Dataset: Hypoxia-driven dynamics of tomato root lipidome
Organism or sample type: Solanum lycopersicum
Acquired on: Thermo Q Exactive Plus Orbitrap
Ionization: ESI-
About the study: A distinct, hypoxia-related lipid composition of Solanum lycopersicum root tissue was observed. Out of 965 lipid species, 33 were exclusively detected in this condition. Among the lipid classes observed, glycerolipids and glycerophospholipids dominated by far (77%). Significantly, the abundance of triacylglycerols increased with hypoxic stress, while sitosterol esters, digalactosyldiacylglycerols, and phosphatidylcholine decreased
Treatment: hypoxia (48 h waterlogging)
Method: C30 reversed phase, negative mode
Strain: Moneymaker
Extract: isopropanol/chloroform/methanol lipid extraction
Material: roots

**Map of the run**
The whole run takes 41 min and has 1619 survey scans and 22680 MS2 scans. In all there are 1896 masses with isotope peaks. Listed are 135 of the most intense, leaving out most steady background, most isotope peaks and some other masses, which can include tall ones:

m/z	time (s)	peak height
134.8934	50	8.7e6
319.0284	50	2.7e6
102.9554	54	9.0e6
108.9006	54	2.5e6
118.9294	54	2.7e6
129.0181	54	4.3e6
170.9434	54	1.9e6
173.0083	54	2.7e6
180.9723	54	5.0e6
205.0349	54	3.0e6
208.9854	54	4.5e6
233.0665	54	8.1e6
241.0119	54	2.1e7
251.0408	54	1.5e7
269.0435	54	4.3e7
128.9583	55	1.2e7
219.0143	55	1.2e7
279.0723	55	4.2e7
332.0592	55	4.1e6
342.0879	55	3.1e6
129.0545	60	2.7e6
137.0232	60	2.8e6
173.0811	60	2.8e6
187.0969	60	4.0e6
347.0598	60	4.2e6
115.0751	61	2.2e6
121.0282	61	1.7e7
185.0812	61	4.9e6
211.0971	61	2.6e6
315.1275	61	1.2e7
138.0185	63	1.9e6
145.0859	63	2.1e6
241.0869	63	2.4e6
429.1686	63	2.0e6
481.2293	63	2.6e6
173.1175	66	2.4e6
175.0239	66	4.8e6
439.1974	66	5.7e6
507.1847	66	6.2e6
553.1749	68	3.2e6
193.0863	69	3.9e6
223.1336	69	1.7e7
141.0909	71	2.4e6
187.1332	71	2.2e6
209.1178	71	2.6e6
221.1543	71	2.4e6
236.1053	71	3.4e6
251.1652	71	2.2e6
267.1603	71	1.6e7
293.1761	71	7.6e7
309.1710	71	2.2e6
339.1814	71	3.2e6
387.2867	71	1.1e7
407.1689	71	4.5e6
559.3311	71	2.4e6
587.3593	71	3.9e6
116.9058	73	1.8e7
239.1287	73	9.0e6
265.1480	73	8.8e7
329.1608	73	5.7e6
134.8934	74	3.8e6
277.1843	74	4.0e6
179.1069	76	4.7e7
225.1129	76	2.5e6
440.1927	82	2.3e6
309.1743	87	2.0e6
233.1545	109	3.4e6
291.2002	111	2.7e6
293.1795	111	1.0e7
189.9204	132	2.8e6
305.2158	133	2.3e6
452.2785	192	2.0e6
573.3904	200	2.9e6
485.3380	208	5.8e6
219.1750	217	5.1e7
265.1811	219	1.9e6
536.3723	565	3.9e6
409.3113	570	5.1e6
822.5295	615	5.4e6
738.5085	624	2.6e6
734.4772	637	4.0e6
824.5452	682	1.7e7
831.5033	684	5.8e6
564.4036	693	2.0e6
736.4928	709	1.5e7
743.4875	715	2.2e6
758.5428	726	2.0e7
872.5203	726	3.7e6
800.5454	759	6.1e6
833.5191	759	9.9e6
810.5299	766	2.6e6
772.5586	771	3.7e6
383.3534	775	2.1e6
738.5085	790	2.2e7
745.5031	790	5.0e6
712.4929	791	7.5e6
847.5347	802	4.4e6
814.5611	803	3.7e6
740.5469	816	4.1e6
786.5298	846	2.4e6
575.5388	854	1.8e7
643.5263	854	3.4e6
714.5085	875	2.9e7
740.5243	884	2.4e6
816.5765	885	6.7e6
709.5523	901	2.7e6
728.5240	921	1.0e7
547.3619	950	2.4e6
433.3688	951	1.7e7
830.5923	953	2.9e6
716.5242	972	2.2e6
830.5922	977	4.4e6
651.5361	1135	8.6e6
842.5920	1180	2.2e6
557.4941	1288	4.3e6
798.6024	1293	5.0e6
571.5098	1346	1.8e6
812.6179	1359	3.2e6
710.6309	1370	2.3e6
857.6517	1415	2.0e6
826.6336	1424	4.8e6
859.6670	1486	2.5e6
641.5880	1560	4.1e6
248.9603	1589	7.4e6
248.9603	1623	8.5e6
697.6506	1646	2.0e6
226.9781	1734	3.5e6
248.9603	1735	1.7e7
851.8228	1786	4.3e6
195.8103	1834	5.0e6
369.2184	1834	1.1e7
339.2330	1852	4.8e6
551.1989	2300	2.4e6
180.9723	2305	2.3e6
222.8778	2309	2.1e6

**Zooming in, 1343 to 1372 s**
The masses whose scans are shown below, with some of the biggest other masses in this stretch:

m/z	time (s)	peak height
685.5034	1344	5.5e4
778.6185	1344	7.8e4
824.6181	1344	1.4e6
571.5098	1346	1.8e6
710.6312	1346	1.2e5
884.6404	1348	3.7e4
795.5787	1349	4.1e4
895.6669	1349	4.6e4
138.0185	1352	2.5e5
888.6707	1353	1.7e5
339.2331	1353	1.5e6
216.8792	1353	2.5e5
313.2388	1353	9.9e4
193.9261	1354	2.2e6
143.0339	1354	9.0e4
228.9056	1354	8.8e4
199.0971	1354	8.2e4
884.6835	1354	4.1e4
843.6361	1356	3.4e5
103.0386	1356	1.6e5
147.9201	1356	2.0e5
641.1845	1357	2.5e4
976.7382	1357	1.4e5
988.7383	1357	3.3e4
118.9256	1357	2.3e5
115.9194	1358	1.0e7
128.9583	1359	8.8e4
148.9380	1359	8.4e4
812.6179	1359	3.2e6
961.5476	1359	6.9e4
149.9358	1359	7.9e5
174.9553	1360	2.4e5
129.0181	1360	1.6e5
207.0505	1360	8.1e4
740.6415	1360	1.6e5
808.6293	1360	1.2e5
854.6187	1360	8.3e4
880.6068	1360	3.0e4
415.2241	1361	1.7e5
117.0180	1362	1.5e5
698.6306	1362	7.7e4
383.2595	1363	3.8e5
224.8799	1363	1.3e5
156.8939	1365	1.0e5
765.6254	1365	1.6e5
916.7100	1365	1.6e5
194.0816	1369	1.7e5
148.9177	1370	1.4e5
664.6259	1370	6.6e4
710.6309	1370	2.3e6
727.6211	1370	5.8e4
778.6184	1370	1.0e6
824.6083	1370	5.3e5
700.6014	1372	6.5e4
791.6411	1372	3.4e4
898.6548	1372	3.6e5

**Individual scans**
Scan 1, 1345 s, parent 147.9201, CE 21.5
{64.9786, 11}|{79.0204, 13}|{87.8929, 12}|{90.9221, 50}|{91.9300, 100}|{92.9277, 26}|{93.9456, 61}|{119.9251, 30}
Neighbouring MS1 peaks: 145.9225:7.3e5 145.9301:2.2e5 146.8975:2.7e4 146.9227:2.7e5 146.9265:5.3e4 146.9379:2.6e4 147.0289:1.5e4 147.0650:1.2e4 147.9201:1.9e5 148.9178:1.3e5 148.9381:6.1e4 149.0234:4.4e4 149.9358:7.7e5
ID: Likely inorganic or metal-containing ion. Confidence 0.80.

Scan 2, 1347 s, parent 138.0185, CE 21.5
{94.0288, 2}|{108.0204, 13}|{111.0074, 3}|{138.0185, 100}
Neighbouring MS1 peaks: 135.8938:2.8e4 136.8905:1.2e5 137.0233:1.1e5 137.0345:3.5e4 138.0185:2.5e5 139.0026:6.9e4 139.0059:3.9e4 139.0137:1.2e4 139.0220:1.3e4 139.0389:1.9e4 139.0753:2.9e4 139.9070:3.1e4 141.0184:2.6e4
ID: Likely inorganic or metal-containing ion. A better scan would help confirm this. Confidence 0.78.

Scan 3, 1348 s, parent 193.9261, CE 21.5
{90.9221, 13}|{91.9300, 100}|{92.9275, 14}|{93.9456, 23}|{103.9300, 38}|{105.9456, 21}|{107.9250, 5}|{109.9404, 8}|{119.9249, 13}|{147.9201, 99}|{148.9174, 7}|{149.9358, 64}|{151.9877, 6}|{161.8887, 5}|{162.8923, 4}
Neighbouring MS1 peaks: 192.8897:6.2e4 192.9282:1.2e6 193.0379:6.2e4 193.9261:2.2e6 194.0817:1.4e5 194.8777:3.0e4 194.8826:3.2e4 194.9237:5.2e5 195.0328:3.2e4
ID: Likely inorganic or metal-containing ion. Confidence 0.80.

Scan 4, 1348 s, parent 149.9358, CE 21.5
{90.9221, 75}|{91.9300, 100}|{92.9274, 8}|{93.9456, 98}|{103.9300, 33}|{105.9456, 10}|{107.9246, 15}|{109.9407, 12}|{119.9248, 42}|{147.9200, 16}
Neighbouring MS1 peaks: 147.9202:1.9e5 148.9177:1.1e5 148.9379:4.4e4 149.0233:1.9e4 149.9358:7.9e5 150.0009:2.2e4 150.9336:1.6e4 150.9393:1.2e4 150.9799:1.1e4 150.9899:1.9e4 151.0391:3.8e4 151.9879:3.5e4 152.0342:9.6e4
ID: Likely inorganic or metal-containing ion. Confidence 0.80.

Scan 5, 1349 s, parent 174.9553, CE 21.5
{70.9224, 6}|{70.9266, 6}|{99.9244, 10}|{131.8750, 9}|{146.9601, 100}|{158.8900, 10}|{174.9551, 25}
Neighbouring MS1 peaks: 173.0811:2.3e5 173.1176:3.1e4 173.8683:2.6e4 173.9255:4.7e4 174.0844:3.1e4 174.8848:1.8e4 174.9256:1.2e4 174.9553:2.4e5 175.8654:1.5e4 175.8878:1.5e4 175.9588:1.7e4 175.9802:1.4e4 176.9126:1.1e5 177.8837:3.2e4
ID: Likely inorganic or metal-containing ion. A better scan would help confirm this. Confidence 0.78.

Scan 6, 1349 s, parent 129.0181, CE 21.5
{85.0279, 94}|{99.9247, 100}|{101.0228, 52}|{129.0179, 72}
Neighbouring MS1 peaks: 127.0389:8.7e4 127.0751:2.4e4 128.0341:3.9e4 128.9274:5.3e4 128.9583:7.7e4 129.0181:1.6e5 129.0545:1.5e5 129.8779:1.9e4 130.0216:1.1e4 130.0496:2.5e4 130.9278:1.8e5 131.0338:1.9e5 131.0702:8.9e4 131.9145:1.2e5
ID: Likely inorganic or metal-containing ion. A better scan would help confirm this. Confidence 0.78. The spectrum may be mixed.

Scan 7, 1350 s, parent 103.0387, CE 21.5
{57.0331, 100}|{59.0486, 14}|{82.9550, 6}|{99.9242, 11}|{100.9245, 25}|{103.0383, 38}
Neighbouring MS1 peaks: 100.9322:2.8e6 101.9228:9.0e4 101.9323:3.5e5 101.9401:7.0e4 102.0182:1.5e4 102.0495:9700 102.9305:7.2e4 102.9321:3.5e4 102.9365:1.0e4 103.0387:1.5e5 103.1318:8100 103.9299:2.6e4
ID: Precursor loses CO2 to 59.0486, CH2O2 to 57.0331. Formula: undetermined. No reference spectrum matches.

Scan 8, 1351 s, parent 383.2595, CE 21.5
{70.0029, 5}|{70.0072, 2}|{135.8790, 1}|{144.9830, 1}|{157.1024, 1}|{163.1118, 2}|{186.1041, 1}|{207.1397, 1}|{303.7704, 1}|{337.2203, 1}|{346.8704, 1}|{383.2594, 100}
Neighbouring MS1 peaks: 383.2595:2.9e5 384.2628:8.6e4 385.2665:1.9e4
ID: The ion is C25H35O3-. A better scan would help confirm this.

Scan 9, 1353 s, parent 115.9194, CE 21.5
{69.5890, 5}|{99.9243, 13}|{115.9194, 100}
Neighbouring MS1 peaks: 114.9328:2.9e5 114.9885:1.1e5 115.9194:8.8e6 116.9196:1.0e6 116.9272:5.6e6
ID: Likely inorganic or metal-containing ion. A better scan would help confirm this. Confidence 0.78.

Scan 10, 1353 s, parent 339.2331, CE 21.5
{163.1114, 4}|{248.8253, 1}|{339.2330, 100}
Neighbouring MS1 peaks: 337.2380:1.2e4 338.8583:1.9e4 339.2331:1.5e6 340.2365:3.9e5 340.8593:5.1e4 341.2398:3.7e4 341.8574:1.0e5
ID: [M-H]- of C23H32O2, probably 2,2`-Methylenebis(6-tert-butyl-p-cresol), Cc1cc(Cc2cc(C)cc(C(C)(C)C)c2O)c(O)c(C(C)(C)C)c1.

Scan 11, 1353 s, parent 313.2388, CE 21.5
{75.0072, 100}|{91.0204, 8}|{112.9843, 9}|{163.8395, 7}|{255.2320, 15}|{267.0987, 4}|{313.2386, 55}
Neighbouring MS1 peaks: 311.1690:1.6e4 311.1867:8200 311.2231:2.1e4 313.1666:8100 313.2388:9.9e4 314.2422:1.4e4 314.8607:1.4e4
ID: Ion C18H33O4-, likely [M-H]- of C18H34O4; structure open. Much of the strong signal is not assigned to this ion.

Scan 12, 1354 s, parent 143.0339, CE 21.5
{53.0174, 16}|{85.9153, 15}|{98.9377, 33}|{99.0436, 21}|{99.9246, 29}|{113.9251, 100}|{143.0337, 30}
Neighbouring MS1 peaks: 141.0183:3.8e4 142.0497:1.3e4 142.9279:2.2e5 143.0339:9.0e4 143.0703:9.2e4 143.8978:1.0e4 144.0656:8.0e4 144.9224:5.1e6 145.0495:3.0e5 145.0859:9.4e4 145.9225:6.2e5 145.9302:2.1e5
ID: Likely inorganic or metal-containing ion. Confidence 0.80. The spectrum may be mixed.

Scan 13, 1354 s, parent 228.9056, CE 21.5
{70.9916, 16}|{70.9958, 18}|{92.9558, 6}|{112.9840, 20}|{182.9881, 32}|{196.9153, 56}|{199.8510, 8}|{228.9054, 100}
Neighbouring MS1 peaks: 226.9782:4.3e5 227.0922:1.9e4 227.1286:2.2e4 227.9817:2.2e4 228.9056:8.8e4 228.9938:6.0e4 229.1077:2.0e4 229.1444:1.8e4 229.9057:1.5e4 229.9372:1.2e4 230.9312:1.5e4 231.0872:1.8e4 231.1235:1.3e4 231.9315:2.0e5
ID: Likely inorganic or metal-containing ion. Confidence 0.80. The spectrum may be mixed.

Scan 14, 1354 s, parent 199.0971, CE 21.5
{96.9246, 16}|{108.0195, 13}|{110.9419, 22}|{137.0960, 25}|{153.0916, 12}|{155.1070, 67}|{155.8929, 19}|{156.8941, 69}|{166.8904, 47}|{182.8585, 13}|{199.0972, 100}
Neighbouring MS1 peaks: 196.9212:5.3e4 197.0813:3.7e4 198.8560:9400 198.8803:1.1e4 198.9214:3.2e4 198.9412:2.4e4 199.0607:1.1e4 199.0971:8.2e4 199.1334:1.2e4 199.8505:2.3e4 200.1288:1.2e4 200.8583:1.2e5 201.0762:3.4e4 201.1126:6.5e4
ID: Precursor loses CO2 to 155.1070. Formula: undetermined. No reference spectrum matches. The spectrum may be mixed.

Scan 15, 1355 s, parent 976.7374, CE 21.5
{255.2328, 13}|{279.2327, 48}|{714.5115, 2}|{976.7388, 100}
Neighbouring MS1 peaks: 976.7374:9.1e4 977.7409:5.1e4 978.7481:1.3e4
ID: Ion C57H103NO9P-, likely [M-H]- of C57H104NO9P; structure open. Confidence 0.98.
Peak assignments:
255.2328 C16H31O2-
279.2327 C18H31O2-
976.7388 C57H103NO9P- (precursor)

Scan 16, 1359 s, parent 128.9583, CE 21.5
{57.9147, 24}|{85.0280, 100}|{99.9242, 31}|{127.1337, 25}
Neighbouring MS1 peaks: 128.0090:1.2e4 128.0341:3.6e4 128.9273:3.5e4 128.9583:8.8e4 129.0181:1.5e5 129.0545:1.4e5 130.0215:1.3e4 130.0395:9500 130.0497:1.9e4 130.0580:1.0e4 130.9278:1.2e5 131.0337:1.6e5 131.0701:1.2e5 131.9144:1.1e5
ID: Likely inorganic or metal-containing ion. A better scan would help confirm this. Confidence 0.78. The spectrum may be mixed.

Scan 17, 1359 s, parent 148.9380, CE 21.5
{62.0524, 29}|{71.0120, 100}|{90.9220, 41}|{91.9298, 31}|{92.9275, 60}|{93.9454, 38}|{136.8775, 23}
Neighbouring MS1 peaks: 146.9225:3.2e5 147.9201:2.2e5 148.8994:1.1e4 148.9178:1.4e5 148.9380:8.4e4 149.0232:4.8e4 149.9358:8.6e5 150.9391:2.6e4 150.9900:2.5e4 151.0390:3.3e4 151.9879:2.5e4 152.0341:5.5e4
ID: Likely inorganic or metal-containing ion. Confidence 0.80. The spectrum may be mixed.

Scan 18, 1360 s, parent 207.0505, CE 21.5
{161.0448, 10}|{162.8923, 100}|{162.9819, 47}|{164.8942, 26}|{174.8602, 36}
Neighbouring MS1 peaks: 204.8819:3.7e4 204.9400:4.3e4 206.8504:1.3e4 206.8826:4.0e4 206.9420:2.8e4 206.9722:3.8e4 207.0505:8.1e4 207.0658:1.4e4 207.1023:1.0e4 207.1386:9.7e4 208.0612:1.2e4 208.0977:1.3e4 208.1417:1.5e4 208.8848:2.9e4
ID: Likely inorganic or metal-containing ion. Confidence 0.80. The spectrum may be mixed.

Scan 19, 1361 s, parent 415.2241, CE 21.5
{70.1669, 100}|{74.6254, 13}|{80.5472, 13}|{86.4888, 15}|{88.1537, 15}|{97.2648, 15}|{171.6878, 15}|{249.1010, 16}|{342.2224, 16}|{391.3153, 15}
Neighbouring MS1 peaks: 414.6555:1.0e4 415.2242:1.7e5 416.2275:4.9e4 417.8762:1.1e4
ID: Best ion formula, uncertain: C23H31N2O5-. Much of the strong signal is not assigned to this ion.

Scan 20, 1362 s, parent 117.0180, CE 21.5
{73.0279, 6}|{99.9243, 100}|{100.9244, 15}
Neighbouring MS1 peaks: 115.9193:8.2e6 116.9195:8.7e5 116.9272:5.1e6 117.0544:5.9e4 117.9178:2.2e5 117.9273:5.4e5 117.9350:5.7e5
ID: Likely inorganic or metal-containing ion. Confidence 0.80. The spectrum may be mixed.

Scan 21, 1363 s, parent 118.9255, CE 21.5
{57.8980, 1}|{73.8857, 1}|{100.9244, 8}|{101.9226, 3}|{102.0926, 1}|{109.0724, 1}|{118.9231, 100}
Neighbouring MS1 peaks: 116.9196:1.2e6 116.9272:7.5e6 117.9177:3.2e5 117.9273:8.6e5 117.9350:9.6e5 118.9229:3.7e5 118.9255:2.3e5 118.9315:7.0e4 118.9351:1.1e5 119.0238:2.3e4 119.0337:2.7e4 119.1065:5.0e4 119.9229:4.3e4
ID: Likely inorganic or metal-containing ion. Confidence 0.65. The spectrum may be mixed.

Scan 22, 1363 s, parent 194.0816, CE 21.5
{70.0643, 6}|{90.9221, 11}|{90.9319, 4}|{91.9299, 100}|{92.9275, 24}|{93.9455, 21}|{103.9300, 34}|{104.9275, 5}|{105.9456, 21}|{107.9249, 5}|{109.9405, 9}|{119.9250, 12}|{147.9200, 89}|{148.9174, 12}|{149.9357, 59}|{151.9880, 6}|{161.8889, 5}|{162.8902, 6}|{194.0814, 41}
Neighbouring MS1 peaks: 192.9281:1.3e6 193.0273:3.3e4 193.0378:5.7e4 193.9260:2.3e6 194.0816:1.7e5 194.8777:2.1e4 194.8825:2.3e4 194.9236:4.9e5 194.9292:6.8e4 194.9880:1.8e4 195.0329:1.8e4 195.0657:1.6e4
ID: Likely inorganic or metal-containing ion. Confidence 0.80. The spectrum may be mixed.

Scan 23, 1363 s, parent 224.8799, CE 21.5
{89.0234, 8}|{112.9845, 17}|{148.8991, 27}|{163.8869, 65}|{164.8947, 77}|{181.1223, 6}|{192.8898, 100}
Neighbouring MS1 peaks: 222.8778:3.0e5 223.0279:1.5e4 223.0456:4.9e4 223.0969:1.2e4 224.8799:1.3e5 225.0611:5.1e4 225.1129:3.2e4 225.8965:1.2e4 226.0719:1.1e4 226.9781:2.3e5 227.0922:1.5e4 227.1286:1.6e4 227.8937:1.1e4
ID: Likely inorganic or metal-containing ion. Confidence 0.80.

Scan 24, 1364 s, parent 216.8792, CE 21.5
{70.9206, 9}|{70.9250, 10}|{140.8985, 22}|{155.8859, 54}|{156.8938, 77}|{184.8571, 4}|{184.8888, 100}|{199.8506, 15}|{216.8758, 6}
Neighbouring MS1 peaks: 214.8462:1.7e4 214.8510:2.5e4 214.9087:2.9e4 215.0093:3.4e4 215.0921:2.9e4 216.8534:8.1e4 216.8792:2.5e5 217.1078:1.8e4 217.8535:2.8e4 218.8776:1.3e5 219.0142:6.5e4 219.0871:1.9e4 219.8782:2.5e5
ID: Likely inorganic or metal-containing ion. Confidence 0.80.

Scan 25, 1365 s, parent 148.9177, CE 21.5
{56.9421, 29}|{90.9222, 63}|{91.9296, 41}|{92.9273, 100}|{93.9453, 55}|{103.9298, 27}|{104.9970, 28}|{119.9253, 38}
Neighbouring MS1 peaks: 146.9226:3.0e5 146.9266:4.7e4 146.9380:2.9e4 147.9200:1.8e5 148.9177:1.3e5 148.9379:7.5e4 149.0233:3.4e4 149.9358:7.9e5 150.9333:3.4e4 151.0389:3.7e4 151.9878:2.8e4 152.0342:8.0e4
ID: Likely inorganic or metal-containing ion. Confidence 0.80.

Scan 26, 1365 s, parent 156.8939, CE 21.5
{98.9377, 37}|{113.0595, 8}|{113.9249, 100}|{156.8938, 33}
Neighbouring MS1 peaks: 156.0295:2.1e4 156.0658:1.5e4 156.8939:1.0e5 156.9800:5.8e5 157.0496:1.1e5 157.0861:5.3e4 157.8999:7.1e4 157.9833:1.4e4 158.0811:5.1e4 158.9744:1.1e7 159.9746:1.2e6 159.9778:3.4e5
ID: Likely inorganic or metal-containing ion. Confidence 0.80. The spectrum may be mixed.

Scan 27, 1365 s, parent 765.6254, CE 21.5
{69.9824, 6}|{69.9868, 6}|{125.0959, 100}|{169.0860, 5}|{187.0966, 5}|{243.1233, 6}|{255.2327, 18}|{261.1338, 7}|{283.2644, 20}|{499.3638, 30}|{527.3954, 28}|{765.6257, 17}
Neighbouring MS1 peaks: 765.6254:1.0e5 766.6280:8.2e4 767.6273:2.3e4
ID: The ion is C46H85O8-.

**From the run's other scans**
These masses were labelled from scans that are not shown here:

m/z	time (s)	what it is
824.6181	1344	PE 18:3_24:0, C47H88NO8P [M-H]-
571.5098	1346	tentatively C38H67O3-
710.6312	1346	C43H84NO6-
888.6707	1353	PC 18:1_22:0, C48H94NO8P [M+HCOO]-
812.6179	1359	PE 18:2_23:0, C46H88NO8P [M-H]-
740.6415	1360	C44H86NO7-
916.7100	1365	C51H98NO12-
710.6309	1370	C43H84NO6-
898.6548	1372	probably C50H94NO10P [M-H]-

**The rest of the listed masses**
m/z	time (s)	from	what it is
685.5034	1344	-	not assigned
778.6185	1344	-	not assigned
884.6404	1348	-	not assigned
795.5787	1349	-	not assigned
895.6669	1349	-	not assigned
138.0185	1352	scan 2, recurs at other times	probably an inorganic or metal-containing ion (perhaps background, or a peak's tail)
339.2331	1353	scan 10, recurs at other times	likely 2,2`-Methylenebis(6-tert-butyl-p-cresol), C23H32O2 [M-H]-, usually a lab contaminant (perhaps background, or a peak's tail)
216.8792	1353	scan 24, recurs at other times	probably an inorganic or metal-containing ion (perhaps background, or a peak's tail)
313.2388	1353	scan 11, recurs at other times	probably C18H34O4 [M-H]- (the spectrum may be mixed) (perhaps background, or a peak's tail)
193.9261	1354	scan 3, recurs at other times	probably an inorganic or metal-containing ion (perhaps background, or a peak's tail)
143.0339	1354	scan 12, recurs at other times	probably an inorganic or metal-containing ion (perhaps background, or a peak's tail)
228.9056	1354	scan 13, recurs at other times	probably an inorganic or metal-containing ion (perhaps background, or a peak's tail)
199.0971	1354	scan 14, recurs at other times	not assigned (perhaps background, or a peak's tail)
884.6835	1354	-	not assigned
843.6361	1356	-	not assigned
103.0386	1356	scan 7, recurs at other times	not assigned (perhaps background, or a peak's tail)
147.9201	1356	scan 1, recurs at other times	probably an inorganic or metal-containing ion (perhaps background, or a peak's tail)
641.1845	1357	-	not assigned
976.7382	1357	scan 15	probably C57H104NO9P [M-H]-
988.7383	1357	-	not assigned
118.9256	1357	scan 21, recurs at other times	probably an inorganic or metal-containing ion (perhaps background, or a peak's tail)
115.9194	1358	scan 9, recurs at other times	probably an inorganic or metal-containing ion (perhaps background, or a peak's tail)
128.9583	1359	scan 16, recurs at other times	probably an inorganic or metal-containing ion (perhaps background, or a peak's tail)
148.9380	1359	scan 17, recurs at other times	probably an inorganic or metal-containing ion (perhaps background, or a peak's tail)
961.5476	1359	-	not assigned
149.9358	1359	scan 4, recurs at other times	probably an inorganic or metal-containing ion (perhaps background, or a peak's tail)
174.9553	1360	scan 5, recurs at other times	probably an inorganic or metal-containing ion (perhaps background, or a peak's tail)
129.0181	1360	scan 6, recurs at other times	probably an inorganic or metal-containing ion (perhaps background, or a peak's tail)
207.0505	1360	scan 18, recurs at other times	probably an inorganic or metal-containing ion (perhaps background, or a peak's tail)
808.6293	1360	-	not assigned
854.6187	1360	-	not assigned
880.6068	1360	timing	probably [M-H+HCOONa]- of the molecule that gives 812.6179 (PE 18:2_23:0)
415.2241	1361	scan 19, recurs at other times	tentatively C23H31N2O5- (the spectrum may be mixed) (perhaps background, or a peak's tail)
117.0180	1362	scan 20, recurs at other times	probably an inorganic or metal-containing ion (perhaps background, or a peak's tail)
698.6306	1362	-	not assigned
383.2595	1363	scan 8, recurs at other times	probably C25H35O3- (perhaps background, or a peak's tail)
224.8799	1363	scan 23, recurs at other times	probably an inorganic or metal-containing ion (perhaps background, or a peak's tail)
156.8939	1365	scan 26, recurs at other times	probably an inorganic or metal-containing ion (perhaps background, or a peak's tail)
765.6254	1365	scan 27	probably C46H85O8-
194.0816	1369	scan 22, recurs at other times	probably an inorganic or metal-containing ion (perhaps background, or a peak's tail)
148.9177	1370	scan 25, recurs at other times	probably an inorganic or metal-containing ion (perhaps background, or a peak's tail)
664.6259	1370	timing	probably [M-H]- of the molecule that gives 710.6309 (C42H83NO4)
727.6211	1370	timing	probably [M+NO3]- of the molecule that gives 710.6309 (C42H83NO4)
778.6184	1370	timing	probably [M+HCOO+HCOONa]- of the molecule that gives 710.6309 (C42H83NO4)
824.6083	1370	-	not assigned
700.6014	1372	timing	probably [M+Cl]- of the molecule that gives 710.6309 (C42H83NO4)
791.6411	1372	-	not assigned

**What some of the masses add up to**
- At 1359 s, 2 masses probably come from one molecule, PE 18:2_23:0 (C46H88NO8P): 812.6179 [M-H]- and 880.6068 [M-H+HCOONa]-.
- At 1370 s, 5 masses probably come from one molecule, C42H83NO4: 710.6309 [M+HCOO]-, 664.6259 [M-H]-, 700.6014 [M+Cl]-, 727.6211 [M+NO3]- and 778.6184 [M+HCOO+HCOONa]-.